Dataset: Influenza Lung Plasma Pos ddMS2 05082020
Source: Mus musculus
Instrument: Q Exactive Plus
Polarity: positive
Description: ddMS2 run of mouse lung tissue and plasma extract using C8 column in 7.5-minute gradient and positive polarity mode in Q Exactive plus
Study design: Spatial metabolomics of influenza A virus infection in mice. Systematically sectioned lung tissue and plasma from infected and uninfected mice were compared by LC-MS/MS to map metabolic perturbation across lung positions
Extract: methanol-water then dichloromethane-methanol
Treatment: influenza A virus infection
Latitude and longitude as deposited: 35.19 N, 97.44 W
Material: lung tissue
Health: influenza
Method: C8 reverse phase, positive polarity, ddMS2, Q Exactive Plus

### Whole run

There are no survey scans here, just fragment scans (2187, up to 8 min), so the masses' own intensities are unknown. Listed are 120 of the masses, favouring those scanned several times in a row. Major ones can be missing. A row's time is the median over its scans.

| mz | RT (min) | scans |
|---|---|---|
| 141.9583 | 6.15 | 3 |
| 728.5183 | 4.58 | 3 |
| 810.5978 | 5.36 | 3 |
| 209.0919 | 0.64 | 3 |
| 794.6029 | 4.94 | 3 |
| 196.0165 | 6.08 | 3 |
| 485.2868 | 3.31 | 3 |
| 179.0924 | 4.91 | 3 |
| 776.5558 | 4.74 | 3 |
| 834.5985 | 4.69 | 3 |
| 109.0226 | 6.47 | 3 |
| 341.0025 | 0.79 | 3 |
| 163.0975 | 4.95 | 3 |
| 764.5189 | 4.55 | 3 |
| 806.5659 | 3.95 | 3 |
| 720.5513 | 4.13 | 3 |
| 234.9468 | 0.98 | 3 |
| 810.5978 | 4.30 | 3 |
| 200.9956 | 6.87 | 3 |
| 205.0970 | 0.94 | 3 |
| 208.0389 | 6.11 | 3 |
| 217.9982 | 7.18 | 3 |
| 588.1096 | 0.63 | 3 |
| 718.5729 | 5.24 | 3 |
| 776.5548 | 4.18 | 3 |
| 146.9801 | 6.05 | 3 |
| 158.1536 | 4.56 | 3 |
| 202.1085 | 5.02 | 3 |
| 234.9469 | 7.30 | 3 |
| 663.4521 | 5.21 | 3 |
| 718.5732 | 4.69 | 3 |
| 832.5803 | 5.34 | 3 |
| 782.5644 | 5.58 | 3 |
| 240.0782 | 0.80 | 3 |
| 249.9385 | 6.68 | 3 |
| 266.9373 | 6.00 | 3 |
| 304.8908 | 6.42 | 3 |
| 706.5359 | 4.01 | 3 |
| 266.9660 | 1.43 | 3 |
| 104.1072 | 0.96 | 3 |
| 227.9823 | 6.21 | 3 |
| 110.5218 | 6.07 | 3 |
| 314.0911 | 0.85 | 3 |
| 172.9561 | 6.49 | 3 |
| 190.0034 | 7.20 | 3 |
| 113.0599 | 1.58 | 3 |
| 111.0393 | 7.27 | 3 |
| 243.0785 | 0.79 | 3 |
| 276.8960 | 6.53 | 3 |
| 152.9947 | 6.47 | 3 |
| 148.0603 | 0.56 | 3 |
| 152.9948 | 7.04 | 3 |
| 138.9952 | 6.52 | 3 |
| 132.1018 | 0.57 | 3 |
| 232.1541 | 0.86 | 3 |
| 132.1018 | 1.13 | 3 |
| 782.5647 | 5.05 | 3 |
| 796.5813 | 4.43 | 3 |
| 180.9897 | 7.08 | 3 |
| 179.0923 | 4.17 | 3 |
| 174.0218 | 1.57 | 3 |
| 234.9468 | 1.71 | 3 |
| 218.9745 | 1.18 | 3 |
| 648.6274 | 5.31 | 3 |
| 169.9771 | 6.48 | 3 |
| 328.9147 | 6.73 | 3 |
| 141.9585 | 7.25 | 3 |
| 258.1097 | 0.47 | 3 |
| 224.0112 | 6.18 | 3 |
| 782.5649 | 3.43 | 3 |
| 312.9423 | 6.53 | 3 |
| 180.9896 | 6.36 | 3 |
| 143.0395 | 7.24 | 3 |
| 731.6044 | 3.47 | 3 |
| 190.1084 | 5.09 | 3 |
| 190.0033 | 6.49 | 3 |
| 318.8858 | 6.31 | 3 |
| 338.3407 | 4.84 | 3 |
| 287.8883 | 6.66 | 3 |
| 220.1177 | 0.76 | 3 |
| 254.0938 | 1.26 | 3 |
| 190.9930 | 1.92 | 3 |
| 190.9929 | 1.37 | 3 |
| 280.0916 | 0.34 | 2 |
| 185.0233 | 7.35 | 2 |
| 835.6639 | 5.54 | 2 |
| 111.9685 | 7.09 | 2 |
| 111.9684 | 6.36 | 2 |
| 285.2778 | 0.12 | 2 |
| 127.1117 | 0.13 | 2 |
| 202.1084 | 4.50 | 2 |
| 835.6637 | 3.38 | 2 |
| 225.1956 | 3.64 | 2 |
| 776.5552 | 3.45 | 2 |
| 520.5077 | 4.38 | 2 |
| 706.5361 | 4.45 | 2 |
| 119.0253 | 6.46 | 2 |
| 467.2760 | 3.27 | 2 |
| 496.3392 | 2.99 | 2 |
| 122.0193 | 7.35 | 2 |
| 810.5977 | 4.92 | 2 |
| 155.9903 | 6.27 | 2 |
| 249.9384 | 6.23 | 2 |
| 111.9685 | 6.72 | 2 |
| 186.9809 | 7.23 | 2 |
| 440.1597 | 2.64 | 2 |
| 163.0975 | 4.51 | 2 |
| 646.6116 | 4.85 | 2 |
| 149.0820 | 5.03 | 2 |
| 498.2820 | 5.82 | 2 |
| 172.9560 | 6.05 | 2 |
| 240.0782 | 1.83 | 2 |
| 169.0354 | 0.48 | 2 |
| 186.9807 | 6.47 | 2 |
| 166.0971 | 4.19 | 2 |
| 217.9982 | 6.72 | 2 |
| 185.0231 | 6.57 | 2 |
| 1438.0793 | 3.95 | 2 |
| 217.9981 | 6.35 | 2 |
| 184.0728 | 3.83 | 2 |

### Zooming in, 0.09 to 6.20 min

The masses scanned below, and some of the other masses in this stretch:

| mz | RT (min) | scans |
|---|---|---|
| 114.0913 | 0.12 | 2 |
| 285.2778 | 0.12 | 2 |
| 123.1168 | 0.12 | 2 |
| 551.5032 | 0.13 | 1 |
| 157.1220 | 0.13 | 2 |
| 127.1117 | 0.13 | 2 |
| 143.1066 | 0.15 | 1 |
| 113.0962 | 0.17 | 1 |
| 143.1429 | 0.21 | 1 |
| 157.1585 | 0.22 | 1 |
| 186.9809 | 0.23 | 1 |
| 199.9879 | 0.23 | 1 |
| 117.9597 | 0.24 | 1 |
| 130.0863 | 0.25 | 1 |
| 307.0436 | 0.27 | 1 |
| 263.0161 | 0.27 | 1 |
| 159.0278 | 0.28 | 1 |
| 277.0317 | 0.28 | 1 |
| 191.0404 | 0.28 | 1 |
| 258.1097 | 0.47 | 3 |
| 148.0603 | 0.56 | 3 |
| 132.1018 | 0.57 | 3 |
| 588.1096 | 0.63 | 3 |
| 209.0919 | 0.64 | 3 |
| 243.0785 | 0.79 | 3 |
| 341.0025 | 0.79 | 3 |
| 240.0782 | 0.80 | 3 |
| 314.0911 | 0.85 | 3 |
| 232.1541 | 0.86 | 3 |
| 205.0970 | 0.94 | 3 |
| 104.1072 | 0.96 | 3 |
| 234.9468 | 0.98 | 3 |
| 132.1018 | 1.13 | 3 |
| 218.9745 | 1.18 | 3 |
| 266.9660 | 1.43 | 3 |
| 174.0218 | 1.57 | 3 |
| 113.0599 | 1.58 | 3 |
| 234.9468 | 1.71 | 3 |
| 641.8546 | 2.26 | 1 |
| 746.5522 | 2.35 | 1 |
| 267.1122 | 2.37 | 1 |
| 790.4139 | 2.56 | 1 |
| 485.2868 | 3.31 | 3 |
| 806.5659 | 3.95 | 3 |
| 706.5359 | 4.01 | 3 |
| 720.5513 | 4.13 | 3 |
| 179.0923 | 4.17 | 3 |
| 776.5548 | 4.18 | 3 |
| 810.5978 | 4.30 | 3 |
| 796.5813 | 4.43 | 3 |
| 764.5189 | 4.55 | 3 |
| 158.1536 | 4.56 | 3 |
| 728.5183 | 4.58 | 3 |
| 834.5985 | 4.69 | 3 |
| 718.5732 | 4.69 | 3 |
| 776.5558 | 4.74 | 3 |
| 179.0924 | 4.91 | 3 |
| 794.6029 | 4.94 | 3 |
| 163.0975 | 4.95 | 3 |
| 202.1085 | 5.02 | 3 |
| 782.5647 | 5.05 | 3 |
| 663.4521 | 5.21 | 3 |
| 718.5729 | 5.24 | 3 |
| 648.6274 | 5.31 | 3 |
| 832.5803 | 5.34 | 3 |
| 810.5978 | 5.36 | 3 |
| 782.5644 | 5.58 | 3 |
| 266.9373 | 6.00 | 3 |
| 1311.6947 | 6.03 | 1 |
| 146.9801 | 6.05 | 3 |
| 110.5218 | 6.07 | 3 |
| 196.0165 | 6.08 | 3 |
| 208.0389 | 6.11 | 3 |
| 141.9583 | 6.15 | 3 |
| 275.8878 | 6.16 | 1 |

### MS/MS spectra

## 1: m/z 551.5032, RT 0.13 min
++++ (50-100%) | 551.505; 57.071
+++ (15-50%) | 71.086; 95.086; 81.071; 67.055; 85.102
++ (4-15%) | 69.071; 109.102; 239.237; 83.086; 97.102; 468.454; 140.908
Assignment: Best ion formula, uncertain: C35H67O4+.
Peak formulas, by exact mass:
  57.071 C4H9+
  67.055 C5H7+
  69.071 C5H9+
  71.086 C5H11+
  81.071 C6H9+
  83.086 C6H11+
  85.102 C6H13+
  95.086 C7H11+
  97.102 C7H13+
  109.102 C8H13+
  239.237 C16H31O+
  551.505 C35H67O4+ (precursor)

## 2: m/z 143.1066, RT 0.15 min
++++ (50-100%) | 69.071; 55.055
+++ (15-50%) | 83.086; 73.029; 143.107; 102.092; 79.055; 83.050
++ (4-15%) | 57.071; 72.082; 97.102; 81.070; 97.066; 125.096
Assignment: Likely formula C8H14O2 ([M+H]+, ion C8H15O2+). Likely class: Lactones.
Structure candidates for C8H14O2 [M+H]+, most likely first:
  gamma-Octanolactone, CCCCC1CCC(=O)O1: 0.21
  CCCC1CCCC(=O)O1: 0.15
  5-butan-2-yloxolan-2-one, CCC(C)C1CCC(=O)O1: 0.03
  something else: 0.61
Peak formulas, by exact mass:
  55.055 C4H7+ loss of C4H8O2
  57.071 C4H9+ loss of C4H6O2
  69.071 C5H9+ loss of C3H6O2
  73.029 C3H5O2+ loss of C5H10
  79.055 C6H7+
  81.070 C6H9+ loss of C2H6O2
  83.050 C5H7O+ loss of C3H8O
  83.086 C6H11+ loss of C2H4O2
  97.066 C6H9O+ loss of C2H6O
  97.102 C7H13+ loss of CH2O2
  125.096 C8H13O+ loss of H2O
  143.107 C8H15O2+ (precursor)

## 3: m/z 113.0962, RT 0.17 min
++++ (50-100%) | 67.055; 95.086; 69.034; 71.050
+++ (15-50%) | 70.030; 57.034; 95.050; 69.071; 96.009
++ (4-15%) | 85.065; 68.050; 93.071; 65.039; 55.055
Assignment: Likely formula C7H12O ([M+H]+, ion C7H13O+). Likely class: Organooxygen compounds.
Structure candidates for C7H12O [M+H]+, most likely first:
  4-Heptenal, CCC=CCCC=O: 0.26
  2-methylcyclohexanone, CC1CCCCC1=O: 0.07
  1-Hepten-3-one, C=CC(=O)CCCC: 0.05
  1,6-Heptadien-4-ol, C=CCC(O)CC=C: 0.03
  something else: 0.59
Peak formulas, by exact mass:
  55.055 C4H7+ loss of C3H6O
  57.034 C3H5O+ loss of C4H8
  65.039 C5H5+
  67.055 C5H7+ loss of C2H6O
  69.034 C4H5O+ loss of C3H8
  69.071 C5H9+ loss of C2H4O
  71.050 C4H7O+ loss of C3H6
  85.065 C5H9O+ loss of C2H4
  95.086 C7H11+ loss of H2O

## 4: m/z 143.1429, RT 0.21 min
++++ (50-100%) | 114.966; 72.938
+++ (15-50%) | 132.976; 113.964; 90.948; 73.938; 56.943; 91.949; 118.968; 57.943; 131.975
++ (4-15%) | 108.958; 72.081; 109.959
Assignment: Likely inorganic or metal-containing ion.

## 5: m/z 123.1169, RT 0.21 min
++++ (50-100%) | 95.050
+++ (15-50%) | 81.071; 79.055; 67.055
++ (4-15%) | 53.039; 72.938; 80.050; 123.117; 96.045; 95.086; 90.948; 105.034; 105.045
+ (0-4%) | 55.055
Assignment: Best ion formula, uncertain: C9H15+.

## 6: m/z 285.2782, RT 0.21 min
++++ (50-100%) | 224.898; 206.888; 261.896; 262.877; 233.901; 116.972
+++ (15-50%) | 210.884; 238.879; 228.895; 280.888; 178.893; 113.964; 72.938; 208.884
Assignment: Likely inorganic or metal-containing ion.

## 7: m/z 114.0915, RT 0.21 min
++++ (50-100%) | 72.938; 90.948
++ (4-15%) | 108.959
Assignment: Best ion formula, uncertain: C6H12NO+. Some main peaks are unassigned, so the spectrum may be mixed.

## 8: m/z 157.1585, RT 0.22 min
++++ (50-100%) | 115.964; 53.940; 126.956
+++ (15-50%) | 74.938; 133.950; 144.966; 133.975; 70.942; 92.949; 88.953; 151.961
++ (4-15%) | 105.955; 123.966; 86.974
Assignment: Likely formula C10H20O ([M+H]+, ion C10H21O+). Some main peaks are unassigned, so the spectrum may be mixed.

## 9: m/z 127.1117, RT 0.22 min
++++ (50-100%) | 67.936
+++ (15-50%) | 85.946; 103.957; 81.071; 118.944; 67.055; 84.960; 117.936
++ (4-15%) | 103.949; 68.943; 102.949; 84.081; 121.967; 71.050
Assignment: Best ion formula, uncertain: C8H15O+. Some main peaks are unassigned, so the spectrum may be mixed.

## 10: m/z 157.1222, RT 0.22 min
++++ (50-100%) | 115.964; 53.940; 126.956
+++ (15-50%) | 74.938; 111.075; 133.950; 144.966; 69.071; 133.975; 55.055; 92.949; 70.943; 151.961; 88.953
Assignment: Best ion formula, uncertain: C9H17O2+. Some main peaks are unassigned, so the spectrum may be mixed.

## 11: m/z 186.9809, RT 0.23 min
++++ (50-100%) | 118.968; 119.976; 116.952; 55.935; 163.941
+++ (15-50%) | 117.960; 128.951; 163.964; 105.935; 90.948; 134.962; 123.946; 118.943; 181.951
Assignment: Likely inorganic or metal-containing ion.

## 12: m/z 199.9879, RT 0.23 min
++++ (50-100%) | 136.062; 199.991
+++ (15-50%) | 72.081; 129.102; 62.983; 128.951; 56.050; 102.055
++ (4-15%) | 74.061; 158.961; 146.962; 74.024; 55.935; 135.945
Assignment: Likely inorganic or metal-containing ion. A better scan would help confirm this.

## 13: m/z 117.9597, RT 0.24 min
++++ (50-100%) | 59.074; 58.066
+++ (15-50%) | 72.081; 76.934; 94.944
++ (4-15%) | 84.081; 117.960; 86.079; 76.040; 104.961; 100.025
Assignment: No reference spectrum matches. No confident formula.

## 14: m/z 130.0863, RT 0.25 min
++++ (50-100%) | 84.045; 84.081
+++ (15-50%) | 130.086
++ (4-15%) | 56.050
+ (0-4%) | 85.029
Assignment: [M+H]+ of C6H11NO2; best candidate, uncertain: Pipecolic acid, O=C(O)C1CCCCN1. Likely class: Carboxylic acids and derivatives.
Structure candidates for C6H11NO2 [M+H]+, most likely first:
  Pipecolic acid, O=C(O)C1CCCCN1: 0.70
  something else: 0.30
Peak formulas, by exact mass:
  56.050 C3H6N+ loss of C3H6O2
  84.045 C4H6NO+ loss of C2H6O
  84.081 C5H10N+ loss of CH2O2
  130.086 C6H12NO2+ (precursor)

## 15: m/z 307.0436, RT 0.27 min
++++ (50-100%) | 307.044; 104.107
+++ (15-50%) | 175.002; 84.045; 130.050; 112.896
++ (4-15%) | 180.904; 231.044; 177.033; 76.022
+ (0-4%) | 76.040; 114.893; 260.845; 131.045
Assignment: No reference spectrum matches. No confident formula. Mass differences fit C5H8O4 to 175.002. Low-mass fragments fit 130.050 C5H8NO3+, 104.107 C5H14NO+, 84.045 C4H6NO+. Possible markers: 104.107 (choline), 84.045 (glutamate or glutamine fragment).

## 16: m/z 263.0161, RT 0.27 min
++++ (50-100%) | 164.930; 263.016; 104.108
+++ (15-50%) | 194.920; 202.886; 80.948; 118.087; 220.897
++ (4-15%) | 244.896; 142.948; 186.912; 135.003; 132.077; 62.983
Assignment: Likely inorganic or metal-containing ion.

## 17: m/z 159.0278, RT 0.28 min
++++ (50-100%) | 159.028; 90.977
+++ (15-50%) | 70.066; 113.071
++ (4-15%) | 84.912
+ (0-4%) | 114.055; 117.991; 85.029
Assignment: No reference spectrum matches. No confident formula.

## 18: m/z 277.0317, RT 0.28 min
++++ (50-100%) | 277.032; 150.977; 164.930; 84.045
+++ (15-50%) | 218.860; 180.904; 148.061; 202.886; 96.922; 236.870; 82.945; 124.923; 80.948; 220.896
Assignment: Likely inorganic or metal-containing ion.

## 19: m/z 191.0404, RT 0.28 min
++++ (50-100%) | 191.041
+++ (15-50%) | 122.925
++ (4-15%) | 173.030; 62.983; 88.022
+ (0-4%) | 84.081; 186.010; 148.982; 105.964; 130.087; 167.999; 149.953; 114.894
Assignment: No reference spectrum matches. No confident formula. Mass differences fit H2O to 173.030.

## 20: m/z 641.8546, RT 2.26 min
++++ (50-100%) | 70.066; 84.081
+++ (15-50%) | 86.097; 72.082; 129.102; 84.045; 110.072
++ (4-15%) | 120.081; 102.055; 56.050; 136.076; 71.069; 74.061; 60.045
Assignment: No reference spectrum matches. No confident formula. Low-mass fragments fit 136.076 C8H10NO+, 120.081 C8H10N+, 110.072 C5H8N3+, 102.055 C4H8NO2+, 86.097 C5H12N+, 84.081 C5H10N+, 84.045 C4H6NO+, 74.061 C3H8NO+, 72.082 C4H10N+, 70.066 C4H8N+, 56.050 C3H6N+. Possible markers: 110.072 (histidine immonium), 86.097 (leucine or isoleucine immonium), 84.081 (lysine or pipecolate immonium).

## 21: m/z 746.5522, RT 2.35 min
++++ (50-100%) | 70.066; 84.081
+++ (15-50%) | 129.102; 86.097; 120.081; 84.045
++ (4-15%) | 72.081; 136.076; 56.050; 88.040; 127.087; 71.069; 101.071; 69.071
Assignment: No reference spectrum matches. No confident formula. Low-mass fragments fit 120.081 C8H10N+, 88.040 C3H6NO2+, 86.097 C5H12N+, 84.081 C5H10N+, 84.045 C4H6NO+, 72.081 C4H10N+, 70.066 C4H8N+, 56.050 C3H6N+. Possible markers: 120.081 (phenylalanine immonium), 86.097 (leucine or isoleucine immonium), 84.081 (lysine or pipecolate immonium).

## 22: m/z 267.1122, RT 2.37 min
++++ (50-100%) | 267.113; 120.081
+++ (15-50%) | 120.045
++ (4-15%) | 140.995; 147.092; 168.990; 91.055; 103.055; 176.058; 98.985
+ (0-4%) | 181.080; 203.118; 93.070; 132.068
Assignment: Likely formula C16H14N2O2 ([M+H]+, ion C16H15N2O2+).
Structure candidates for C16H14N2O2 [M+H]+, most likely first:
  O=C1NC(Cc2ccccc2)C(=O)Nc2ccccc21: 0.16
  something else: 0.84
Peak formulas, by exact mass:
  91.055 C7H7+
  103.055 C8H7+
  120.045 C7H6NO+
  120.081 C8H10N+
  147.092 C9H11N2+
  267.113 C16H15N2O2+ (precursor)

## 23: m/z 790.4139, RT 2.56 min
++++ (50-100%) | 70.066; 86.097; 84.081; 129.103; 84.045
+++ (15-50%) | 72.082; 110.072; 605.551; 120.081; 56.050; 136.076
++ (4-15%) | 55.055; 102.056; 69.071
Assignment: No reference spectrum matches. No confident formula. Low-mass fragments fit 120.081 C8H10N+, 110.072 C5H8N3+, 102.056 C4H8NO2+, 86.097 C5H12N+, 84.081 C5H10N+, 84.045 C4H6NO+, 72.082 C4H10N+, 70.066 C4H8N+, 69.071 C5H9+, 56.050 C3H6N+, 55.055 C4H7+. Possible markers: 120.081 (phenylalanine immonium), 110.072 (histidine immonium), 84.081 (lysine or pipecolate immonium).

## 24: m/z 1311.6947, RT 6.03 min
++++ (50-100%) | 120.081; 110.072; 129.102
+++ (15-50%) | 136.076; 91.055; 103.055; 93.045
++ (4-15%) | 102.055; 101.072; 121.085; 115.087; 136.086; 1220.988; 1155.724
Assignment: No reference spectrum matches. No confident formula. Low-mass fragments fit 136.076 C8H10NO+, 120.081 C8H10N+, 115.087 C5H11N2O+, 110.072 C5H8N3+, 103.055 C8H7+, 102.055 C4H8NO2+, 101.072 C4H9N2O+, 93.045 C5H5N2+, 91.055 C7H7+. Possible markers: 136.076 (tyrosine immonium), 120.081 (phenylalanine immonium), 110.072 (histidine immonium).

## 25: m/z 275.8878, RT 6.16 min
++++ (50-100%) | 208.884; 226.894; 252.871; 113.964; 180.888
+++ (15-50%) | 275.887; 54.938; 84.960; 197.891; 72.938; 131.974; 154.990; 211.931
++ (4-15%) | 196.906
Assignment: Likely inorganic or metal-containing ion.

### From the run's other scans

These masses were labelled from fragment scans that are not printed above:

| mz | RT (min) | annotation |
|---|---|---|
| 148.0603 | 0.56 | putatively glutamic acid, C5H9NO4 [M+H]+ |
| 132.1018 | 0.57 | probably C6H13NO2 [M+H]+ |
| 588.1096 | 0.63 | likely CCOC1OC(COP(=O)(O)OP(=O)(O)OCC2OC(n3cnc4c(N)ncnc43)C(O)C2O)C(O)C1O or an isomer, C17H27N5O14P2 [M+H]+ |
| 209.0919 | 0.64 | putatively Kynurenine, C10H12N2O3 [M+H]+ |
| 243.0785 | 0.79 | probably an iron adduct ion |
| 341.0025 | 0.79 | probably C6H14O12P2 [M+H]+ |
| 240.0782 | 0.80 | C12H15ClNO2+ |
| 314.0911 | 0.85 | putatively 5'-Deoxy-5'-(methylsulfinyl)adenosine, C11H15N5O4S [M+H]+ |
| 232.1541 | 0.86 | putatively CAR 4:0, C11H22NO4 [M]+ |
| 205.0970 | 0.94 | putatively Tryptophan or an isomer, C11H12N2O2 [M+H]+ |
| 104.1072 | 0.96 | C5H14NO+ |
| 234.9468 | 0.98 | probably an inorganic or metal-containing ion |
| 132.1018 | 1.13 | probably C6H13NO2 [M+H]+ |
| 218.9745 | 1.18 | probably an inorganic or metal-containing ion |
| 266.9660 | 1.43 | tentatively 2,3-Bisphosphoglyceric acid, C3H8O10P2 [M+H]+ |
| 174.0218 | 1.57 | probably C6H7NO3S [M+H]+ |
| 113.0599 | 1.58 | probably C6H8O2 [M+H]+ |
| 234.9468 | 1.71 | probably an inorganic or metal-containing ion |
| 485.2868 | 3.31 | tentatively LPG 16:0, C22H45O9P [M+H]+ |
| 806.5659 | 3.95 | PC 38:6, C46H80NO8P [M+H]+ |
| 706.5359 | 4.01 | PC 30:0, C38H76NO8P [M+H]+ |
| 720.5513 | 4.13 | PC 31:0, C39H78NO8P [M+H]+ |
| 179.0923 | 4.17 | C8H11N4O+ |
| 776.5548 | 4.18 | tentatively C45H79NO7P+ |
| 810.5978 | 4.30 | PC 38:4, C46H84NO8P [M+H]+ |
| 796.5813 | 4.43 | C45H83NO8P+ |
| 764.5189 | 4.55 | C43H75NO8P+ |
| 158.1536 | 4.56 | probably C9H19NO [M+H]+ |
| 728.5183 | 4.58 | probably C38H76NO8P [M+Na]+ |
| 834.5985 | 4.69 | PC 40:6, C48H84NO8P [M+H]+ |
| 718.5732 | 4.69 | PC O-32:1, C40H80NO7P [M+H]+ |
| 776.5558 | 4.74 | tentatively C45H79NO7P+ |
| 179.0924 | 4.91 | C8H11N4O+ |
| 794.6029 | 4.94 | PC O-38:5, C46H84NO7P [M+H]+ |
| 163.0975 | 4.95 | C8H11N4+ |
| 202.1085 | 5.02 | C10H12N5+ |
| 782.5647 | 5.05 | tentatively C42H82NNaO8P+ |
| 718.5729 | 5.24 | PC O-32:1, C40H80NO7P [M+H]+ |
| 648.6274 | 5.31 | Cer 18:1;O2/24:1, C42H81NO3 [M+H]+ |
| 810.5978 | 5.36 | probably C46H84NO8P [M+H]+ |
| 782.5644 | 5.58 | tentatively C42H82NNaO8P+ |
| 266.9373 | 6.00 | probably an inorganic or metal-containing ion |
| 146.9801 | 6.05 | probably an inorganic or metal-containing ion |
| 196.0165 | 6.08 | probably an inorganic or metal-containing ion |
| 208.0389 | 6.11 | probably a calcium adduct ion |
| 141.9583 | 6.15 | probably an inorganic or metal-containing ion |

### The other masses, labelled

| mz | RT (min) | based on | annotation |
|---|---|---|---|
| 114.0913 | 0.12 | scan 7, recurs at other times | tentatively C6H12NO+ (the spectrum may be mixed) (perhaps background, or a peak's tail) |
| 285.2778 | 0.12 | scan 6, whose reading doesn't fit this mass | not assigned |
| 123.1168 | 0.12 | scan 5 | tentatively C9H15+ |
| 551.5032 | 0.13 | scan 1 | tentatively C35H67O4+ |
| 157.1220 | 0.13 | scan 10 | tentatively C9H17O2+ (the spectrum may be mixed) |
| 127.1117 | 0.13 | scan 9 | tentatively C8H15O+ (the spectrum may be mixed) |
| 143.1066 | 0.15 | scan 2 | probably C8H14O2 [M+H]+ |
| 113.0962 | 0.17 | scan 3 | probably C7H12O [M+H]+ |
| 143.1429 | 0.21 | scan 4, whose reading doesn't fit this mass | not assigned |
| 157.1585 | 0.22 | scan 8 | probably C10H20O [M+H]+ (the spectrum may be mixed) |
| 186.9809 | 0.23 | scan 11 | probably an inorganic or metal-containing ion |
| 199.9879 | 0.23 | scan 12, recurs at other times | probably an inorganic or metal-containing ion (perhaps background, or a peak's tail) |
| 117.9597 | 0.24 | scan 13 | not assigned |
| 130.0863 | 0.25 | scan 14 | tentatively Pipecolic acid, C6H11NO2 [M+H]+ |
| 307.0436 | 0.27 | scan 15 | not assigned |
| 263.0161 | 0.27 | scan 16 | probably an inorganic or metal-containing ion |
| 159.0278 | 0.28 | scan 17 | not assigned |
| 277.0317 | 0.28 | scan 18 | probably an inorganic or metal-containing ion |
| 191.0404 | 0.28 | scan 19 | not assigned |
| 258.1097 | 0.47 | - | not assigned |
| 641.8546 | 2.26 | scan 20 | not assigned |
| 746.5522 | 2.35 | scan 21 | not assigned |
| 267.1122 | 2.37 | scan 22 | probably C16H14N2O2 [M+H]+ |
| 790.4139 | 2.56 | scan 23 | not assigned |
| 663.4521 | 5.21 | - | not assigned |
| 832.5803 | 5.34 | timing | probably [M+Na]+ of the molecule that gives 810.5978 (C46H84NO8P) |
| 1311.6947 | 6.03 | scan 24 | not assigned |
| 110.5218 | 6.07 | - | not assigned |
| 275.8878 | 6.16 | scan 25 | probably an inorganic or metal-containing ion |

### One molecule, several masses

- At 5.36 min, 2 masses probably come from one molecule, C46H84NO8P: 810.5978 [M+H]+ and 832.5803 [M+Na]+.